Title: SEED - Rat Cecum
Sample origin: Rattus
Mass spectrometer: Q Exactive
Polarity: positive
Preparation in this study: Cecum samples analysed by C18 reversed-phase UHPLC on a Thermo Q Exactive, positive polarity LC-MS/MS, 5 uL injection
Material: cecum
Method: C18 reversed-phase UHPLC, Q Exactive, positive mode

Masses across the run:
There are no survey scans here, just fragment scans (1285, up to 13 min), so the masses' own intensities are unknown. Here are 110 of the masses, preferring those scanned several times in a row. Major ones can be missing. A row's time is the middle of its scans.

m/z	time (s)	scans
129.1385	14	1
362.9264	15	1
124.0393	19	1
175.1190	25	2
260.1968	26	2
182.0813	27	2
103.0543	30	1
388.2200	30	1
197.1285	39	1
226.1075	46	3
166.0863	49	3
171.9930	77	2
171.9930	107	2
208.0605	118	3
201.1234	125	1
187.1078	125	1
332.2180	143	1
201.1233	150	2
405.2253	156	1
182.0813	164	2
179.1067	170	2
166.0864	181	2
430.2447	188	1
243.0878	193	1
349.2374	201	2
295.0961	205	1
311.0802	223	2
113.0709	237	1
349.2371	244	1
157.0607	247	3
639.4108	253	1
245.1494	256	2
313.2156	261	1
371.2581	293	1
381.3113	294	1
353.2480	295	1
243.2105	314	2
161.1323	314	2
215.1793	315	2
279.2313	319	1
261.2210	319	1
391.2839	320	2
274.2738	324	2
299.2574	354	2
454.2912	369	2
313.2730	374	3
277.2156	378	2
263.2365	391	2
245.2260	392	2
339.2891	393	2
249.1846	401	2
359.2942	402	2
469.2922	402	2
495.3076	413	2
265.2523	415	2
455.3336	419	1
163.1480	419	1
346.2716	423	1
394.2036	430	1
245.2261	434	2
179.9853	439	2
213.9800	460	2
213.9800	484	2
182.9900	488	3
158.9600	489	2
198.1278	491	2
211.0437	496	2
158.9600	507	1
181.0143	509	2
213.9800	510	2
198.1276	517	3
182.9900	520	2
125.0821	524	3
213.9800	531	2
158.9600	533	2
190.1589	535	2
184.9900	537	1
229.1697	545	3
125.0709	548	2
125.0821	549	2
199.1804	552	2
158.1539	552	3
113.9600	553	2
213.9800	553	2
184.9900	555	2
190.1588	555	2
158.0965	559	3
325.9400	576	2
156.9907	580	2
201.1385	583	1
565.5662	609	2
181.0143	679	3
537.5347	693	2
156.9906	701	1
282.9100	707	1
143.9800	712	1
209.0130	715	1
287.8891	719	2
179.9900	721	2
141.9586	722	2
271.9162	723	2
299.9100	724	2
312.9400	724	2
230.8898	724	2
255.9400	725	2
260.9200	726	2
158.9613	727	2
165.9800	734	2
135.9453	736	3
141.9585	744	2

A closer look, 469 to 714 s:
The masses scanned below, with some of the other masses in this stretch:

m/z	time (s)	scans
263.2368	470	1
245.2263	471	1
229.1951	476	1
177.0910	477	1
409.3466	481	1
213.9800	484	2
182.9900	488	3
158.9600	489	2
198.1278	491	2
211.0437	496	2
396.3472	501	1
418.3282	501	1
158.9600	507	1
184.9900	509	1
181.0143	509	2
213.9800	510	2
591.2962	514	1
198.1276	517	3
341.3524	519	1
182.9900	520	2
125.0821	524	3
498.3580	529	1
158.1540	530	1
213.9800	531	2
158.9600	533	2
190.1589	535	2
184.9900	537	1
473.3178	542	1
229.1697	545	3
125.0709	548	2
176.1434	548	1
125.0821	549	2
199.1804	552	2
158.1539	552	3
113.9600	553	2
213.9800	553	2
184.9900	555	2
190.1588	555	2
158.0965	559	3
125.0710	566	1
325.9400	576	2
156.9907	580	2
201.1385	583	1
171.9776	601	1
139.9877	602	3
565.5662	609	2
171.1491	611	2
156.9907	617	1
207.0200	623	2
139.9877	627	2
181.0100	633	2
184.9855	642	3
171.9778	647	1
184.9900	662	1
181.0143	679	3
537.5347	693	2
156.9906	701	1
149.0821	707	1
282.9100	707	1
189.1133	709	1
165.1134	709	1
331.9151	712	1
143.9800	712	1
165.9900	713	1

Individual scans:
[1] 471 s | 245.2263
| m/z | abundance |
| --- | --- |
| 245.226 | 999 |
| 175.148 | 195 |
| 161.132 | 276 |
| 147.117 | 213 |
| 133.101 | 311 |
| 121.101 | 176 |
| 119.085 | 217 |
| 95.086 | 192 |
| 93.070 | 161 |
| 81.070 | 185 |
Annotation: Ion formula C18H29+; adduct and structure open.
Fragment ions:
- 81.070 C6H9+ (C12H20 lost)
- 93.070 C7H9+ (C11H20 lost)
- 95.086 C7H11+ (C11H18 lost)
- 119.085 C9H11+ (C9H18 lost)
- 121.101 C9H13+ (C9H16 lost)
- 133.101 C10H13+ (C8H16 lost)
- 147.117 C11H15+ (C7H14 lost)
- 161.132 C12H17+ (C6H12 lost)
- 175.148 C13H19+ (C5H10 lost)
- 245.226 C18H29+ (precursor)

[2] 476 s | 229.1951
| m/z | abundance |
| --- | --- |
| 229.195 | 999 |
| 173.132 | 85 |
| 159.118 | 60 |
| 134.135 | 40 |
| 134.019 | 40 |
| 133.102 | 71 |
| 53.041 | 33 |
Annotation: Ion formula C17H25+; adduct and structure open.
Fragment ions:
- 133.102 C10H13+ (C7H12 lost)
- 159.118 C12H15+ (C5H10 lost)
- 173.132 C13H17+ (C4H8 lost)
- 229.195 C17H25+ (precursor)

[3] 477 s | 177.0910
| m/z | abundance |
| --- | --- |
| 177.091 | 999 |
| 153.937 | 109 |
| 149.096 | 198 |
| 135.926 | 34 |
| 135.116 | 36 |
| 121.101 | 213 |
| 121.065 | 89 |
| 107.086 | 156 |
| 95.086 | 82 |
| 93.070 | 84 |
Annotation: Ion formula C11H13O2+; adduct and structure open.
Fragment ions:
- 93.070 C7H9+ (C4H4O2 lost)
- 95.086 C7H11+ (C4H2O2 lost)
- 107.086 C8H11+ (C3H2O2 lost)
- 121.065 C8H9O+ (C3H4O lost)
- 121.101 C9H13+ (C2O2 lost)
- 149.096 C10H13O+ (CO lost)
- 177.091 C11H13O2+ (precursor)

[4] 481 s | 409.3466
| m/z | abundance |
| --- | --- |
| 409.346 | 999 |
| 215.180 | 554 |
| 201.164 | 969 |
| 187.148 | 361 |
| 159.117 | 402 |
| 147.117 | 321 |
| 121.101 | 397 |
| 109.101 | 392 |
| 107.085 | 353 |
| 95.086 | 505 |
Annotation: Ion formula C29H45O+; adduct and structure open.
Fragment ions:
- 95.086 C7H11+
- 107.085 C8H11+
- 109.101 C8H13+
- 121.101 C9H13+
- 147.117 C11H15+
- 159.117 C12H15+
- 187.148 C14H19+
- 201.164 C15H21+
- 215.180 C16H23+ (C13H22O lost)
- 409.346 C29H45O+ (precursor)

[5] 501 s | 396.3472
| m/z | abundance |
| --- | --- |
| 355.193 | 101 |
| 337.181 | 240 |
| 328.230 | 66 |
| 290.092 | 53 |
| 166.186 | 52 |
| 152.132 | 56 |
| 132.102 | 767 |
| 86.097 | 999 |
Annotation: Ion C24H46NO3+, likely [M+H]+ of C24H45NO3; structure open. Class: Carboxylic acids and derivatives.
Fragment ions:
- 86.097 C5H12N+
- 132.102 C6H14NO2+

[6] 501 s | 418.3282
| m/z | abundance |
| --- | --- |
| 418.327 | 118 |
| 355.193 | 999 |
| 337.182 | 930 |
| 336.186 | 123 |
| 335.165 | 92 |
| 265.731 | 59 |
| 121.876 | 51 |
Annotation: Elutes with scan 5, and together they fit one molecule, C24H45NO3, as [M+H]+ there and [M+Na]+ here. That would make the ion C24H45NNaO3+.

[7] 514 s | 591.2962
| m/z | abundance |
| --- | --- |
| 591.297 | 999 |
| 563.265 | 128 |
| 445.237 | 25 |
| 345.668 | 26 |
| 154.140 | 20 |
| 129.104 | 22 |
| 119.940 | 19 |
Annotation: Tentative composition C36H39N4O4+.
Fragment ions:
- 563.265 C34H35N4O4+ (C2H4 lost)
- 591.297 C36H39N4O4+ (precursor)

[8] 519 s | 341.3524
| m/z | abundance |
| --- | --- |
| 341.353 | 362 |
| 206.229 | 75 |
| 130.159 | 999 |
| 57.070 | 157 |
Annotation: Ion formula C21H45N2O+; adduct and structure open. Class: Organic carbonic acids and derivatives.
Chance of each structure for C21H44N2O [M+H]+:
- 1-dodecyl-3-(2,2,3,3-tetramethylbutyl)urea, CCCCCCCCCCCCNC(=O)NCC(C)(C)C(C)(C)C: 33%
- 1-dodecyl-3-octylurea, CCCCCCCCCCCCNC(=O)NCCCCCCCC: 4%
- N,N-dibutyl-4-(dibutylamino)pentanamide, CCCCN(CCCC)C(=O)CCC(C)N(CCCC)CCCC: 3%
- something else: 60%
Fragment ions:
- 57.070 C4H9+
- 130.159 C8H20N+
- 341.353 C21H45N2O+ (precursor)

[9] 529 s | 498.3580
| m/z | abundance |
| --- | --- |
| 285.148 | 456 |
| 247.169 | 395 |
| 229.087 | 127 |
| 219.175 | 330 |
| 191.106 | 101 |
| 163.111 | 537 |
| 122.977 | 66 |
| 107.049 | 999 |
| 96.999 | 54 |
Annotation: Ion formula C31H48NO4+; adduct and structure open.
Fragment ions:
- 107.049 C7H7O+
- 163.111 C11H15O+
- 191.106 C12H15O2+
- 219.175 C15H23O+
- 247.169 C16H23O2+
- 285.148 C18H21O3+

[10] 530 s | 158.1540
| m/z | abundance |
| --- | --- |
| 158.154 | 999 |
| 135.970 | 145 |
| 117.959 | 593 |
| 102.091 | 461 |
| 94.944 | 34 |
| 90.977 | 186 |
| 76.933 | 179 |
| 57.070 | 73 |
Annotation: Ion C9H20NO+, likely [M+H]+ of C9H19NO; structure open.

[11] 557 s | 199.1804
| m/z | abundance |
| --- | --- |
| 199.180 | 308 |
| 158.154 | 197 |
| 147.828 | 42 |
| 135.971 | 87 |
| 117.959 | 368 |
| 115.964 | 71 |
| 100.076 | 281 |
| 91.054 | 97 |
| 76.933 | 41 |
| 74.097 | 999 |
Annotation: Ion C11H23N2O+, likely [M+H]+ of C11H22N2O; structure open. Class: Organic carbonic acids and derivatives.
Chance of each structure for C11H22N2O [M+H]+:
- 3-cyclohexyl-1,1-diethylurea, CCN(CC)C(=O)NC1CCCCC1: 38%
- something else: 62%
Fragment ions:
- 74.097 C4H12N+ (C7H11NO lost)
- 91.054 C7H7+
- 100.076 C5H10NO+ (C6H13N lost)
- 158.154 C9H20NO+ (C2H3N lost)
- 199.180 C11H23N2O+ (precursor)

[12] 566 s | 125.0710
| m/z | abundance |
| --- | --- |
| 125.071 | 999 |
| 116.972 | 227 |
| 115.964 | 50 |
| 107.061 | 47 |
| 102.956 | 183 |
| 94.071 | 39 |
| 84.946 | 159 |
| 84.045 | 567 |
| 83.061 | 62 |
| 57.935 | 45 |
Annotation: Ion formula C6H9N2O+; adduct and structure open.
Fragment ions:
- 83.061 C4H7N2+ (C2H2O lost)
- 84.045 C4H6NO+ (C2H3N lost)
- 107.061 C6H7N2+ (H2O lost)
- 125.071 C6H9N2O+ (precursor)

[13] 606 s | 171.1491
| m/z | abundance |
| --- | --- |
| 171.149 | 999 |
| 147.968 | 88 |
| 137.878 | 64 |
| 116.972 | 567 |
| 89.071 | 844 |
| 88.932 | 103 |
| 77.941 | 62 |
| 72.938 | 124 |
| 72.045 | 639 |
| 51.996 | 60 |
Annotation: [M+H]+ of C9H18N2O; best candidate, uncertain: 3-Cyclohexyl-1,1-dimethylurea, CN(C)C(=O)NC1CCCCC1.
Chance of each structure for C9H18N2O [M+H]+:
- 3-Cyclohexyl-1,1-dimethylurea, CN(C)C(=O)NC1CCCCC1: 57%
- something else: 43%
Fragment ions:
- 72.045 C3H6NO+ (C6H13N lost)
- 89.071 C3H9N2O+ (C6H10 lost)
- 171.149 C9H19N2O+ (precursor)

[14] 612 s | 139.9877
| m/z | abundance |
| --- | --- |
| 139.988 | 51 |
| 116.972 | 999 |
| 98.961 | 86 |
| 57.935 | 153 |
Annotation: Reads as inorganic or metal-containing ion.

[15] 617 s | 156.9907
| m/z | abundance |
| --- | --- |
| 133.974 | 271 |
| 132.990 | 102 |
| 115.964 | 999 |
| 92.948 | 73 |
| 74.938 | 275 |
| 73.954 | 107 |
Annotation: Reads as inorganic or metal-containing ion.

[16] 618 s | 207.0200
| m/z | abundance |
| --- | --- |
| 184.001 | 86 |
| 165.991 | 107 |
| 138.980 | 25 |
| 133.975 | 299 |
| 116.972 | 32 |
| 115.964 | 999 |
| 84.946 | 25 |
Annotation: Reads as inorganic or metal-containing ion. This scan alone may not settle the call.

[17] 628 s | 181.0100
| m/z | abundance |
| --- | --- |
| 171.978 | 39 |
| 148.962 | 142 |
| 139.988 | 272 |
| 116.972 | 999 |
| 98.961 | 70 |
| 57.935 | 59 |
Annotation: Reads as inorganic or metal-containing ion.

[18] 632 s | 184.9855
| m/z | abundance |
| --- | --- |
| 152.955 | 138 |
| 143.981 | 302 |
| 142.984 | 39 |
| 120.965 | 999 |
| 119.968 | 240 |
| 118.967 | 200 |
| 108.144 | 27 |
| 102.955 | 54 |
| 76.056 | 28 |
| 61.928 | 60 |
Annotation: Reads as inorganic or metal-containing ion.

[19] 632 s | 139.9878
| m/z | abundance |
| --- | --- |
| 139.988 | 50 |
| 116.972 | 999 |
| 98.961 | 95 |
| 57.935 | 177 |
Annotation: Reads as inorganic or metal-containing ion.

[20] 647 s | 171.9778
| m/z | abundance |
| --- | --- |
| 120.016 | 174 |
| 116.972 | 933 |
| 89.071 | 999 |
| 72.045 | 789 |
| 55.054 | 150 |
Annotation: Unknown.

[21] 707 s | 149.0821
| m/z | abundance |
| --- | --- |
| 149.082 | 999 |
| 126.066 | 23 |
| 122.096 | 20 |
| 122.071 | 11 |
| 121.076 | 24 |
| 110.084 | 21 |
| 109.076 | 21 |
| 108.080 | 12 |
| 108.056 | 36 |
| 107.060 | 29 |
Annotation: Ion formula C7H9N4+; adduct and structure open. This scan alone may not settle the call.
Fragment ions:
- 107.060 C6H7N2+ (CH2N2 lost)
- 108.056 C5H6N3+ (C2H3N lost)
- 109.076 C6H9N2+ (CN2 lost)
- 122.071 C6H8N3+ (HCN lost)
- 149.082 C7H9N4+ (precursor)

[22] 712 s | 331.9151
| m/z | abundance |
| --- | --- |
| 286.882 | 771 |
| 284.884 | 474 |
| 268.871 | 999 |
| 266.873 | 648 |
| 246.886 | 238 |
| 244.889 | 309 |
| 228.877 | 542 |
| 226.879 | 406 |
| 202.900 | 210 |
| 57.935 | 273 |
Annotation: Reads as inorganic or metal-containing ion.

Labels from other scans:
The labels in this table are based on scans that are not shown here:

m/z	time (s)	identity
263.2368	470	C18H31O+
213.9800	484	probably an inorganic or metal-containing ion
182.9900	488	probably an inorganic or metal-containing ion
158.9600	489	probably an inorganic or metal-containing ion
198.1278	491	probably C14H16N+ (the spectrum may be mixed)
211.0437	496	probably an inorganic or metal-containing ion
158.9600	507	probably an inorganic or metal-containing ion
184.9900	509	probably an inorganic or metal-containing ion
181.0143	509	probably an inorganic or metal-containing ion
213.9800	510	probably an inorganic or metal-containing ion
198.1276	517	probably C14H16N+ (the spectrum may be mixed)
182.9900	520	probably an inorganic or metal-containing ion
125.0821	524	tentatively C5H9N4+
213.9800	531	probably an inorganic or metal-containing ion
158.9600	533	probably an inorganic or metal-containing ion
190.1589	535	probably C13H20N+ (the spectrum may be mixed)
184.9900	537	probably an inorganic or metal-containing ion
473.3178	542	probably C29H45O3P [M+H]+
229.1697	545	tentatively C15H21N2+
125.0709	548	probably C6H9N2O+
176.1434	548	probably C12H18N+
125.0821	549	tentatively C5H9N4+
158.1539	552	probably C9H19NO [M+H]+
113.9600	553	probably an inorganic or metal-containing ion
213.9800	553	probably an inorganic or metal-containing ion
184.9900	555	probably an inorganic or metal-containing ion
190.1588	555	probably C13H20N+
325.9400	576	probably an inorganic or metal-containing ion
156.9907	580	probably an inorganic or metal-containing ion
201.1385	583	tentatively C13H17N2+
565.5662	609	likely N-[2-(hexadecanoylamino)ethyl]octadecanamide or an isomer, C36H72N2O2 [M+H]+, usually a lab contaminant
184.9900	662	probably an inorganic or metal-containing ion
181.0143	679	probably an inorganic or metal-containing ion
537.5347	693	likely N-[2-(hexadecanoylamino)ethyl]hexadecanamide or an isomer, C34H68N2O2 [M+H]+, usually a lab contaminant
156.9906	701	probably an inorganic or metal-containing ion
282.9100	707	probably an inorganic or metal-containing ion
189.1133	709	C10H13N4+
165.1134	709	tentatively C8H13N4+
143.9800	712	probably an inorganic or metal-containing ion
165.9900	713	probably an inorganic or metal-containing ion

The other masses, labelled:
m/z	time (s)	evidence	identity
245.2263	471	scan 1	C18H29+
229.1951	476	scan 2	C17H25+
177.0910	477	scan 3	C11H13O2+
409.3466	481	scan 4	C29H45O+
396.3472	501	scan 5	probably C24H45NO3 [M+H]+
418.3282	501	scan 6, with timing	probably [M+Na]+ of the molecule that gives 396.3472 (C24H45NO3)
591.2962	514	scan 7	tentatively C36H39N4O4+
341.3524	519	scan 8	C21H45N2O+
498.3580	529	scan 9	C31H48NO4+
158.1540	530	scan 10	probably C9H19NO [M+H]+
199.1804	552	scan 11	probably C11H22N2O [M+H]+
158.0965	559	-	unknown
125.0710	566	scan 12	C6H9N2O+
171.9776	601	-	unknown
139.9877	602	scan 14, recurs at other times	probably an inorganic or metal-containing ion (perhaps background, or a peak's tail)
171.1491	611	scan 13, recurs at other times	tentatively 3-Cyclohexyl-1,1-dimethylurea, C9H18N2O [M+H]+ (perhaps background, or a peak's tail)
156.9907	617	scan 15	probably an inorganic or metal-containing ion
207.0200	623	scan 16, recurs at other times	probably an inorganic or metal-containing ion (perhaps background, or a peak's tail)
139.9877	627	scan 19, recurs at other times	probably an inorganic or metal-containing ion (perhaps background, or a peak's tail)
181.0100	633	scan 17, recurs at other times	probably an inorganic or metal-containing ion (perhaps background, or a peak's tail)
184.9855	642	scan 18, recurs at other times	probably an inorganic or metal-containing ion (perhaps background, or a peak's tail)
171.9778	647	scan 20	unknown
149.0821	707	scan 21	probably C7H9N4+
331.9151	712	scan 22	probably an inorganic or metal-containing ion

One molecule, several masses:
- At 501 s, 2 masses probably come from one molecule, C24H45NO3: 396.3472 [M+H]+ and 418.3282 [M+Na]+.